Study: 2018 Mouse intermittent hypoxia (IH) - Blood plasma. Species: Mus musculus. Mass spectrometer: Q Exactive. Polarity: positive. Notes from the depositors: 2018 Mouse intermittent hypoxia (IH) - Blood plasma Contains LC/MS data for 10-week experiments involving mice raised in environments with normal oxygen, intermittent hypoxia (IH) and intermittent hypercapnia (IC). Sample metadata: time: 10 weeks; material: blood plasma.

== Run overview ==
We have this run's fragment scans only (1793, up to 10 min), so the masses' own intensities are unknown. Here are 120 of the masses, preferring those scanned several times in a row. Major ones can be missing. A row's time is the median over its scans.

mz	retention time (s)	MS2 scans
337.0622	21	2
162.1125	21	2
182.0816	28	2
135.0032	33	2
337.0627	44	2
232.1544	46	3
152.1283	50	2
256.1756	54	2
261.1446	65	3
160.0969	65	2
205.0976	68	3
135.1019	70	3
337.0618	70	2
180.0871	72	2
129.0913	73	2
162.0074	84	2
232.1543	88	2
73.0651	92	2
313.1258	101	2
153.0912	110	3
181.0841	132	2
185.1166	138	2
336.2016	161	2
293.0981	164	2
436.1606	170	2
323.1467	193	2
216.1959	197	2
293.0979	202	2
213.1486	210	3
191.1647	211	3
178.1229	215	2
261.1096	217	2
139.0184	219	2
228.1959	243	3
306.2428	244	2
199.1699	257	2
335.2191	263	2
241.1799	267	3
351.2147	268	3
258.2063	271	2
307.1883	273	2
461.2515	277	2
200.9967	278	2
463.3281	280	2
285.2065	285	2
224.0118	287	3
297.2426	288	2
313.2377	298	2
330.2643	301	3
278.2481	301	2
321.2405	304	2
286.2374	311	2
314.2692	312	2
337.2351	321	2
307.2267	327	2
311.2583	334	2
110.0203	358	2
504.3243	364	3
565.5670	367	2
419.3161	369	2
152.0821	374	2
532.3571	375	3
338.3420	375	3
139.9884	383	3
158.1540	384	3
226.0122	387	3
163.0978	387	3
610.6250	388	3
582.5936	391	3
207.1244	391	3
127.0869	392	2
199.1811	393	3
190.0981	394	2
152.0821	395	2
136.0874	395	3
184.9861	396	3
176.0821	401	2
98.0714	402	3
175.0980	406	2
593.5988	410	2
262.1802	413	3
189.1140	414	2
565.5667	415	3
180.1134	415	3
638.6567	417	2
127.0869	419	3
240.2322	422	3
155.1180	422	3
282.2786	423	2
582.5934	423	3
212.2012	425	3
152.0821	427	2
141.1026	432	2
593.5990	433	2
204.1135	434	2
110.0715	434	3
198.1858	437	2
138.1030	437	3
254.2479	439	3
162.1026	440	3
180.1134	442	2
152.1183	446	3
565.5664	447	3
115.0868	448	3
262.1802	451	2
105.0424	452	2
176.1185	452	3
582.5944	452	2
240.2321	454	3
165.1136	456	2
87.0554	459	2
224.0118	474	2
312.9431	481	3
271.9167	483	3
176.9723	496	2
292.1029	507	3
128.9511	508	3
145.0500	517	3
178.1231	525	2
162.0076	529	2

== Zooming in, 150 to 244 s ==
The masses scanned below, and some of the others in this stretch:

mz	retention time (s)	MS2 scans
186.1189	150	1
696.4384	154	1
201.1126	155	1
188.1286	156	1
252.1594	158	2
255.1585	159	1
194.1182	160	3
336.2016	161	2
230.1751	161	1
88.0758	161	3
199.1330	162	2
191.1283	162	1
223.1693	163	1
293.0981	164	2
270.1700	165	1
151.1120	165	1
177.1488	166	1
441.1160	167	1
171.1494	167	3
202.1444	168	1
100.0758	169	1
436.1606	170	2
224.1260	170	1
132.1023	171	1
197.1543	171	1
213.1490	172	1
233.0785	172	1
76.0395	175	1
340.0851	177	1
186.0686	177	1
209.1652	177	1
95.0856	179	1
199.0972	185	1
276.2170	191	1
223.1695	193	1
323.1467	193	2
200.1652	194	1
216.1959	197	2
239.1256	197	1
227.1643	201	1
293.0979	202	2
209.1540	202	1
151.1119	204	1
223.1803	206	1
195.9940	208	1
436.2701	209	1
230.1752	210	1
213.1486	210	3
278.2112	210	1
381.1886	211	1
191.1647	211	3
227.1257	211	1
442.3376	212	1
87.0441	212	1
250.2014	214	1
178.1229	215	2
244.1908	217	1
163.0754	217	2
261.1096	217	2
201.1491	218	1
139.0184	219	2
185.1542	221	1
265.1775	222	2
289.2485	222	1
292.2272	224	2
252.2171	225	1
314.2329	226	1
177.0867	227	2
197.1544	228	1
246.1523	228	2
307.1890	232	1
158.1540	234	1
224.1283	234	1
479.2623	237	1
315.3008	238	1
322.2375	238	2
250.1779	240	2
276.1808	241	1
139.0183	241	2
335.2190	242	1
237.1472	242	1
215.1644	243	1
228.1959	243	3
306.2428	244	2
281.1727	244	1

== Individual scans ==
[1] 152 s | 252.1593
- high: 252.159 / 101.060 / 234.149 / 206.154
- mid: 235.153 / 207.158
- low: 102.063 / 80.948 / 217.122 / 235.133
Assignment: Likely formula C14H21NO3 ([M+H]+, ion C14H22NO3+).
Annotated peaks:
- 252.159 = precursor
- 234.149 = C14H20NO2+
- 206.154 = C13H20NO+
- 101.060 = C5H9O2+

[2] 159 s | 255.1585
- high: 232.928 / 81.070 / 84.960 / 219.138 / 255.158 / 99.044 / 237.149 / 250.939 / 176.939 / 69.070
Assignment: Tentative composition C14H23O4+. This spectrum alone may not be enough to confirm it.
Annotated peaks:
- 255.158 = precursor
- 237.149 = C14H21O3+
- 219.138 = C14H19O2+
- 99.044 = C5H7O2+
- 81.070 = C6H9+
- 69.070 = C5H9+

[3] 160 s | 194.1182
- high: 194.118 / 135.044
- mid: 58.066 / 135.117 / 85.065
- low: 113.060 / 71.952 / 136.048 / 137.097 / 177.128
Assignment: The ion is C11H16NO2+.
Annotated peaks:
- 194.118 = precursor
- 137.097 = C9H13O+
- 135.117 = C10H15+
- 135.044 = C8H7O2+
- 113.060 = C6H9O2+
- 85.065 = C5H9O+
- 58.066 = C3H8N+

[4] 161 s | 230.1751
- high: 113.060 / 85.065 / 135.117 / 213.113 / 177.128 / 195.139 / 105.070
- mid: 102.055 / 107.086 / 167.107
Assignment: Likely formula C12H20O3 ([M+NH4]+, ion C12H24NO3+).
Annotated peaks:
- 195.139 = C12H19O2+
- 177.128 = C12H17O+
- 167.107 = C10H15O2+
- 135.117 = C10H15+
- 113.060 = C6H9O2+
- 107.086 = C8H11+
- 105.070 = C8H9+
- 85.065 = C5H9O+

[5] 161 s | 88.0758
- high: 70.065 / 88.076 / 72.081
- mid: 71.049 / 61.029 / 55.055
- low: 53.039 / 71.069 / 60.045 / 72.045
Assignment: Likely formula C4H9NO ([M+H]+, ion C4H10NO+).
Annotated peaks:
- 88.076 = precursor
- 71.049 = C4H7O+
- 70.065 = C4H8N+
- 53.039 = C4H5+
Possible structures for C4H9NO [M+H]+ (probability):
- Isobutyramide, CC(C)C(N)=O, p=0.38
- 3-aminobutan-2-one, CC(=O)C(C)N, p=0.05
- something else, p=0.57

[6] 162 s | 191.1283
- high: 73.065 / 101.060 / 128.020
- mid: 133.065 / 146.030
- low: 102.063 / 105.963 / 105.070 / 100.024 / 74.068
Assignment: Likely formula C9H18O4 ([M+H]+, ion C9H19O4+).
Annotated peaks:
- 101.060 = C5H9O2+
- 73.065 = C4H9O+
Possible structures for C9H18O4 [M+H]+ (probability):
- 1-(1-methoxypropan-2-yloxy)propan-2-yl acetate, COCC(C)OCC(C)OC(C)=O, p=0.35
- something else, p=0.65

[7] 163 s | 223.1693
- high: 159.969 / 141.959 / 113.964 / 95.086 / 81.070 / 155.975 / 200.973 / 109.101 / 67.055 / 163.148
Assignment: Tentative composition C14H23O2+.

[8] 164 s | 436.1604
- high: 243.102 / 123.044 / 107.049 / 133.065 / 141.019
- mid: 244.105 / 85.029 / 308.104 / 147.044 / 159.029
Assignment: Likely formula C21H22O9 ([M+NH4]+, ion C21H26NO9+). Likely class: Isoflavonoids.
Annotated peaks:
- 308.104 = C19H16O4+•
- 243.102 = C15H15O3+
- 159.029 = C6H7O5+
- 147.044 = C9H7O2+
- 141.019 = C6H5O4+
- 133.065 = C9H9O+
- 123.044 = C7H7O2+
- 107.049 = C7H7O+
- 85.029 = C4H5O2+
Possible structures for C21H22O9 [M+NH4]+ (probability):
- Equol 7-O-glucuronide, O=C(O)C1OC(Oc2ccc3c(c2)OCC(c2ccc(O)cc2)C3)C(O)C(O)C1O, p=0.27
- Equol 4'-O-glucuronide, O=C(O)C1OC(Oc2ccc(C3COc4cc(O)ccc4C3)cc2)C(O)C(O)C1O, p=0.09
- something else, p=0.64

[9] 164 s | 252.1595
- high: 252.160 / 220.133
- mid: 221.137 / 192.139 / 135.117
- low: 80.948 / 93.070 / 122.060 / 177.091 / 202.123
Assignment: The ion is C14H22NO3+.
Annotated peaks:
- 252.160 = precursor
- 220.133 = C13H18NO2+
- 192.139 = C12H18NO+
- 177.091 = C11H13O2+
- 135.117 = C10H15+
- 122.060 = C7H8NO+
- 93.070 = C7H9+

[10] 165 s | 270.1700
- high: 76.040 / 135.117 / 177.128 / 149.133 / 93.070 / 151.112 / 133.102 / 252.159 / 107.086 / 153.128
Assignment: Likely formula C14H23NO4 ([M+H]+, ion C14H24NO4+). Likely class: Carboxylic acids and derivatives.
Annotated peaks:
- 252.159 = C14H22NO3+
- 177.128 = C12H17O+
- 153.128 = C10H17O+
- 151.112 = C10H15O+
- 149.133 = C11H17+
- 135.117 = C10H15+
- 133.102 = C10H13+
- 107.086 = C8H11+
- 93.070 = C7H9+
- 76.040 = C2H6NO2+
Possible structures for C14H23NO4 [M+H]+ (probability):
- CCCCCC1C(=O)CCC1CC(=O)NCC(=O)O (in silico), p=0.12
- something else, p=0.88

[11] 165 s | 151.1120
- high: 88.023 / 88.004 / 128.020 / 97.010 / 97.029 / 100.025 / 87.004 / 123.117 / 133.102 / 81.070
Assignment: The ion is C10H15O+. Much of the strong signal is not assigned to this ion.

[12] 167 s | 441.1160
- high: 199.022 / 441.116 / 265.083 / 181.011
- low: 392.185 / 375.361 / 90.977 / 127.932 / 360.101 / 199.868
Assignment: Comes out with scan 8, and together they fit one molecule, C21H22O9, as [M+NH4]+ there and [M+Na]+ here. So this ion is probably C21H22NaO9+.
Annotated peaks:
- 441.116 = precursor
- 265.083 = C15H14NaO3+
- 199.022 = C6H8NaO6+
- 181.011 = C6H6NaO5+
Possible structures for C21H22O9 [M+Na]+ (probability):
- Equol 4'-O-glucuronide, O=C(O)C1OC(Oc2ccc(C3COc4cc(O)ccc4C3)cc2)C(O)C(O)C1O, p=0.12
- Equol 7-O-glucuronide, O=C(O)C1OC(Oc2ccc3c(c2)OCC(c2ccc(O)cc2)C3)C(O)C(O)C1O, p=0.10
- something else, p=0.78

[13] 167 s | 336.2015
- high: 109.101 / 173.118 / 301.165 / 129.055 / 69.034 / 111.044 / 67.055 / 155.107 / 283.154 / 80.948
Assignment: Likely formula C15H26O7 ([M+NH4]+, ion C15H30NO7+).
Annotated peaks:
- 301.165 = C15H25O6+
- 283.154 = C15H23O5+
- 173.118 = C9H17O3+
- 155.107 = C9H15O2+
- 129.055 = C6H9O3+
- 111.044 = C6H7O2+
- 109.101 = C8H13+
- 69.034 = C4H5O+
- 67.055 = C5H7+

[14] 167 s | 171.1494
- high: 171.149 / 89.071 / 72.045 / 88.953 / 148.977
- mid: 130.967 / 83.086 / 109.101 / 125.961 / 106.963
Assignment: The ion is C9H19N2O+.
Annotated peaks:
- 171.149 = precursor
- 109.101 = C8H13+
- 89.071 = C3H9N2O+
- 83.086 = C6H11+
- 72.045 = C3H6NO+
Possible structures for C9H18N2O [M+H]+ (probability):
- 3-Cyclohexyl-1,1-dimethylurea, CN(C)C(=O)NC1CCCCC1, p=0.38
- something else, p=0.62

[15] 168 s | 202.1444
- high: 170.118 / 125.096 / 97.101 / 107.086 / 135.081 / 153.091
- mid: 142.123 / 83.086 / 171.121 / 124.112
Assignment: Likely formula C10H19NO3 ([M+H]+, ion C10H20NO3+). Likely class: Fatty Acyls.
Annotated peaks:
- 170.118 = C9H16NO2+
- 153.091 = C9H13O2+
- 142.123 = C8H16NO+
- 135.081 = C9H11O+
- 125.096 = C8H13O+
- 124.112 = C8H14N+
- 107.086 = C8H11+
- 97.101 = C7H13+
- 83.086 = C6H11+
Possible structures for C10H19NO3 [M+H]+ (probability):
- methyl 9-amino-9-oxononanoate, COC(=O)CCCCCCCC(N)=O, p=0.42
- 10-amino-10-oxodecanoic acid, NC(=O)CCCCCCCCC(=O)O, p=0.03
- 8-amino-3,6-dimethyl-8-oxooctanoic acid, CC(CCC(C)CC(=O)O)CC(N)=O, p=0.03
- something else, p=0.52

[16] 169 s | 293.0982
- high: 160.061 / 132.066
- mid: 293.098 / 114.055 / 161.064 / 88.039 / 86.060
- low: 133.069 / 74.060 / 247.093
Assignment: Level 2: EDTA | C10H16N2O8 | [M+H]+ | O=C(O)CN(CCN(CC(=O)O)CC(=O)O)CC(=O)O. (Carboxylic acids and derivatives).
Annotated peaks:
- 293.098 = precursor
- 247.093 = C9H15N2O6+
- 160.061 = C6H10NO4+ (*CCN(CC(=O)O)CC(=O)O)
- 132.066 = C5H10NO3+
- 114.055 = C5H8NO2+
- 88.039 = C3H6NO2+
- 86.060 = C4H8NO+
- 74.060 = C3H8NO+

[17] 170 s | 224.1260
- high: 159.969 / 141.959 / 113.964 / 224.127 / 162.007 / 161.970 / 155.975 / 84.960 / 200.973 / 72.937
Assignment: Comes out with scan 15, and the two masses fit one molecule, C10H19NO3, as [M+H]+ there and [M+Na]+ here. Going by this scan only: Likely inorganic or metal-containing ion. This scan alone may not settle the call.

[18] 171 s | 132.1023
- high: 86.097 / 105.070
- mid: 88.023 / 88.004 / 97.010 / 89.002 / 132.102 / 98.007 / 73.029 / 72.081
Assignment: Likely formula C6H13NO2 ([M+H]+, ion C6H14NO2+). Likely class: Carboxylic acids and derivatives.
Annotated peaks:
- 132.102 = precursor
- 86.097 = C5H12N+
- 73.029 = C3H5O2+
- 72.081 = C4H10N+
Possible structures for C6H13NO2 [M+H]+ (probability):
- Leucine, CC(C)CC(N)C(=O)O, p=0.10
- Isoleucine, CCC(C)C(N)C(=O)O, p=0.06
- Norleucine, CCCCC(N)C(=O)O, p=0.04
- something else, p=0.80

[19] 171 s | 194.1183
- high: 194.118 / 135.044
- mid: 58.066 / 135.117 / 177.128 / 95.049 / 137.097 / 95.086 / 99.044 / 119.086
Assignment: The ion is C11H16NO2+.
Annotated peaks:
- 194.118 = precursor
- 137.097 = C9H13O+
- 135.117 = C10H15+
- 135.044 = C8H7O2+
- 119.086 = C9H11+
- 99.044 = C5H7O2+
- 95.086 = C7H11+
- 95.049 = C6H7O+
- 58.066 = C3H8N+

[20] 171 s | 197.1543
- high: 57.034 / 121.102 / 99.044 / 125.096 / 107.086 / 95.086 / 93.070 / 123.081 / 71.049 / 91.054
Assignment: The ion is C12H21O2+.
Annotated peaks:
- 125.096 = C8H13O+
- 123.081 = C8H11O+
- 121.102 = C9H13+
- 107.086 = C8H11+
- 99.044 = C5H7O2+
- 95.086 = C7H11+
- 93.070 = C7H9+
- 91.054 = C7H7+
- 71.049 = C4H7O+
- 57.034 = C3H5O+

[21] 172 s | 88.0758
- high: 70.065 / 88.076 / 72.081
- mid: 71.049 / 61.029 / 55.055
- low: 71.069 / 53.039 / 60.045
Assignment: The ion is C4H10NO+.
Annotated peaks:
- 88.076 = precursor
- 71.049 = C4H7O+
- 70.065 = C4H8N+
- 53.039 = C4H5+

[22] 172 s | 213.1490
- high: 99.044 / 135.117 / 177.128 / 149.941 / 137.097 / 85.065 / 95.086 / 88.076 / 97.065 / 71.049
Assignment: Likely formula C12H20O3 ([M+H]+, ion C12H21O3+).
Annotated peaks:
- 177.128 = C12H17O+
- 137.097 = C9H13O+
- 135.117 = C10H15+
- 99.044 = C5H7O2+
- 97.065 = C6H9O+
- 95.086 = C7H11+
- 85.065 = C5H9O+
- 71.049 = C4H7O+
Possible structures for C12H20O3 [M+H]+ (probability):
- CC(=O)CCCCCC(=O)CCC(C)=O (in silico), p=0.07
- dodecane-2,5,8-trione, CCCCC(=O)CCC(=O)CCC(C)=O, p=0.04
- something else, p=0.89

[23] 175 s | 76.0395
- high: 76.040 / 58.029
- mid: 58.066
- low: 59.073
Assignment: Tentative composition C2H6NO2+.
Annotated peaks:
- 76.040 = precursor
- 58.029 = C2H4NO+
Possible structures for C2H5NO2 [M+H]+ (probability):
- Glycine, NCC(=O)O, p=0.09
- 2-hydroxyacetamide, NC(=O)CO, p=0.09
- 2-aminooxiran-2-ol, NC1(O)CO1, p=0.05
- 3-aminooxiran-2-ol, NC1OC1O, p=0.04
- Acetohydroxamic acid, CC(=O)NO, p=0.04
- something else, p=0.69

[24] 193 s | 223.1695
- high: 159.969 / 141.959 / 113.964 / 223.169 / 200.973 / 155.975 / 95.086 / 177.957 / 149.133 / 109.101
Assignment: Tentative composition C14H23O2+. Much of the strong signal is not assigned to this ion.

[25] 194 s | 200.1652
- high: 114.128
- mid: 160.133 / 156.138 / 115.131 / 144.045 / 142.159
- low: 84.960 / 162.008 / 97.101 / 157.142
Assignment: Tentative composition C11H22NO2+.
Annotated peaks:
- 160.133 = C8H18NO2+
- 156.138 = C9H18NO+
- 142.159 = C9H20N+
- 114.128 = C7H16N+

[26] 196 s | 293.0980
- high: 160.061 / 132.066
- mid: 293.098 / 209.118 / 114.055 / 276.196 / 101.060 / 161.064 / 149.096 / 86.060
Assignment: [M+H]+ of C10H16N2O8, probably EDTA, O=C(O)CN(CCN(CC(=O)O)CC(=O)O)CC(=O)O. Likely class: Carboxylic acids and derivatives.
Annotated peaks:
- 293.098 = precursor
- 160.061 = C6H10NO4+ (*CCN(CC(=O)O)CC(=O)O)
- 132.066 = C5H10NO3+
- 114.055 = C5H8NO2+
- 101.060 = C5H9O2+
- 86.060 = C4H8NO+
Possible structures for C10H16N2O8 [M+H]+ (probability):
- EDTA, O=C(O)CN(CCN(CC(=O)O)CC(=O)O)CC(=O)O, p=0.90
- something else, p=0.10

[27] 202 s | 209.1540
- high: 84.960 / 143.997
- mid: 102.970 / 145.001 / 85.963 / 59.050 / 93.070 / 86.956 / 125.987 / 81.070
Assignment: The ion is C13H21O2+. This scan alone may not settle the call. Much of the strong signal is not assigned to this ion.

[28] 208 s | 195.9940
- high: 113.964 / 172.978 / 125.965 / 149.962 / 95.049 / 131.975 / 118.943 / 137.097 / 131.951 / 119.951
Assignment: Likely inorganic or metal-containing ion. This scan alone may not settle the call.

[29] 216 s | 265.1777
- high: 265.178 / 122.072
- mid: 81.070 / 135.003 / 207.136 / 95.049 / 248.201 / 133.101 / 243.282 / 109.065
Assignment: Low-mass fragments fit 122.072 C6H8N3+, 81.070 C6H9+.

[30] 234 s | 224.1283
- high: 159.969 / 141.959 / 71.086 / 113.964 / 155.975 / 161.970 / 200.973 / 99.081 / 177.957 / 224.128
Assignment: Tentative composition C12H18NO3+. This scan alone may not settle the call. Much of the strong signal is not assigned to this ion.

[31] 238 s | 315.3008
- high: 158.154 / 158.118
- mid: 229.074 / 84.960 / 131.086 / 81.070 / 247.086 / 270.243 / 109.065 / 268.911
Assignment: Tentative composition C18H39N2O2+.
Annotated peaks:
- 270.243 = C16H32NO2+
- 158.154 = C9H20NO+
- 158.118 = C8H16NO2+
- 131.086 = C10H11+
- 109.065 = C7H9O+
- 81.070 = C6H9+

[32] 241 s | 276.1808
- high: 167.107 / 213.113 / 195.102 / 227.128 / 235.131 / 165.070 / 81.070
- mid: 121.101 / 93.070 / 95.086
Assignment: Tentative composition C13H26NO5+.
Annotated peaks:
- 227.128 = C12H19O4+
- 213.113 = C11H17O4+
- 195.102 = C11H15O3+
- 167.107 = C10H15O2+
- 121.101 = C9H13+
- 95.086 = C7H11+
- 93.070 = C7H9+
- 81.070 = C6H9+

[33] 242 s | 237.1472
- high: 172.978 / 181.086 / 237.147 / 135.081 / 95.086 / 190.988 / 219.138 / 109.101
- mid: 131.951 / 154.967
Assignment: Tentative composition C12H22NaO3+. Much of the strong signal is not assigned to this ion.

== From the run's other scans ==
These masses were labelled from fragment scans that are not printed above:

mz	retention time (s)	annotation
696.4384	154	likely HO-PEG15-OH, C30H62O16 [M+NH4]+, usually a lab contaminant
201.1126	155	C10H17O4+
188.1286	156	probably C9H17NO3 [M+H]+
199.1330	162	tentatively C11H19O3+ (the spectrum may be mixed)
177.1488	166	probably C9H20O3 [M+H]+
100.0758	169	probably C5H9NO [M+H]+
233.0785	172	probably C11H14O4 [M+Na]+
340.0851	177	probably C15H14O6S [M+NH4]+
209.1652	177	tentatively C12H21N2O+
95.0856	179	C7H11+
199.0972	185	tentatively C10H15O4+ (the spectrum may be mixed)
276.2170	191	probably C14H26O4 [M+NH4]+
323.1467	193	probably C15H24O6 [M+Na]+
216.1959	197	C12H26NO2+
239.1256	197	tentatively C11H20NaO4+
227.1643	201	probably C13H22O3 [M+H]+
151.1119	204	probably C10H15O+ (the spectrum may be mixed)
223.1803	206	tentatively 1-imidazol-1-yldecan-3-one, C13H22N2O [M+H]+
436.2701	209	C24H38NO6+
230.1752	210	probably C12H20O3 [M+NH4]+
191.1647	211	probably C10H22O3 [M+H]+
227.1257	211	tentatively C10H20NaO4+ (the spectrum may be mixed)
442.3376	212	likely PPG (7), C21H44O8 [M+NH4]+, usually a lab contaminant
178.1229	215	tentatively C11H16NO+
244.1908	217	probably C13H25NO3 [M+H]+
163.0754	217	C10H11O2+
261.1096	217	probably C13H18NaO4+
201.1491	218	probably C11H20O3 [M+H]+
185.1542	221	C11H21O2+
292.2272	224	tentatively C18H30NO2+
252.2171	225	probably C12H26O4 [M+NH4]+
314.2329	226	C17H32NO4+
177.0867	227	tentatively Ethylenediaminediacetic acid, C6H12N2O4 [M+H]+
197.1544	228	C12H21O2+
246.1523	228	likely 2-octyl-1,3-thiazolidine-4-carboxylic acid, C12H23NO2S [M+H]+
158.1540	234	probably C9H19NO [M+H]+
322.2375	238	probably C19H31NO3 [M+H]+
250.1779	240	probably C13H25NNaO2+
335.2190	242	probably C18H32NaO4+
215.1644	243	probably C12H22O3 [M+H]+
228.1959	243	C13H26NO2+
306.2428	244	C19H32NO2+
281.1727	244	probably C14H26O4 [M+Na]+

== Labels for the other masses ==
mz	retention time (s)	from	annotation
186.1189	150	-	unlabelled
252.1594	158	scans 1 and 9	probably C14H21NO3 [M+H]+
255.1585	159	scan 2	tentatively C14H23O4+
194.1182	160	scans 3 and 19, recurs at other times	C11H16NO2+ (perhaps background, or a peak's tail)
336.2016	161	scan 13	probably C15H26O7 [M+NH4]+
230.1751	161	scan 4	probably C12H20O3 [M+NH4]+
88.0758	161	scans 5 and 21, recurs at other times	probably C4H9NO [M+H]+ (perhaps background, or a peak's tail)
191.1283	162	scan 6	probably C9H18O4 [M+H]+
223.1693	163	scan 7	tentatively C14H23O2+
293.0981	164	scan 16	putatively EDTA, C10H16N2O8 [M+H]+, usually a lab contaminant
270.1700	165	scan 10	probably C14H23NO4 [M+H]+
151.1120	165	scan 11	probably C10H15O+ (the spectrum may be mixed)
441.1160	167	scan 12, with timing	probably [M+Na]+ of the molecule that gives 436.1606 (C21H22O9)
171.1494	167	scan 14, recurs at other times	C9H19N2O+ (perhaps background, or a peak's tail)
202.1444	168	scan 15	probably C10H19NO3 [M+H]+
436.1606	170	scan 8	probably C21H22O9 [M+NH4]+
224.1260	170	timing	probably [M+Na]+ of the molecule that gives 202.1444 (C10H19NO3)
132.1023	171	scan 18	probably C6H13NO2 [M+H]+
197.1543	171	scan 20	C12H21O2+
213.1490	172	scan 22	probably C12H20O3 [M+H]+
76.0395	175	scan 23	tentatively C2H6NO2+
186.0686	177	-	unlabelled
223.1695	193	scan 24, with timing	probably [M+H-2H2O]+ of the molecule that gives 276.2170 (C14H26O4)
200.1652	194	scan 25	tentatively C11H22NO2+
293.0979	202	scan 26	likely EDTA, C10H16N2O8 [M+H]+, usually a lab contaminant
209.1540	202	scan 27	probably C13H21O2+ (the spectrum may be mixed)
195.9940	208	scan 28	probably an inorganic or metal-containing ion
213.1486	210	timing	probably [M+H]+ of the molecule that gives 230.1752 (C12H20O3)
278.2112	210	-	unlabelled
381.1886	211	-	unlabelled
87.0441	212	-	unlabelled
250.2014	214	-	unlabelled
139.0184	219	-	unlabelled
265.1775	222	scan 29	unlabelled
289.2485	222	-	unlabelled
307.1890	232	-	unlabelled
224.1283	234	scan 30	tentatively C12H18NO3+ (the spectrum may be mixed)
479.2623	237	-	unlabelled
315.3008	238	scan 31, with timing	probably [2M+H]+ of the molecule that gives 158.1540 (C9H19NO)
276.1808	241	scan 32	tentatively C13H26NO5+
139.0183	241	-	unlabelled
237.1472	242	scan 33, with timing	probably [M+Na]+ of the molecule that gives 215.1644 (C12H22O3)

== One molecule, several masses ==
- At 168 s, 2 masses probably come from one molecule, C10H19NO3: 202.1444 [M+H]+ and 224.1260 [M+Na]+.
- At 170 s, 2 masses probably come from one molecule, C21H22O9: 436.1606 [M+NH4]+ and 441.1160 [M+Na]+.
- At 191 s, 2 masses probably come from one molecule, C14H26O4: 276.2170 [M+NH4]+ and 223.1695 [M+H-2H2O]+.
- At 210 s, 2 masses probably come from one molecule, C12H20O3: 230.1752 [M+NH4]+ and 213.1486 [M+H]+.
- At 234 s, 2 masses probably come from one molecule, C9H19NO: 158.1540 [M+H]+ and 315.3008 [2M+H]+.
- At 243 s, 2 masses probably come from one molecule, C12H22O3: 215.1644 [M+H]+ and 237.1472 [M+Na]+.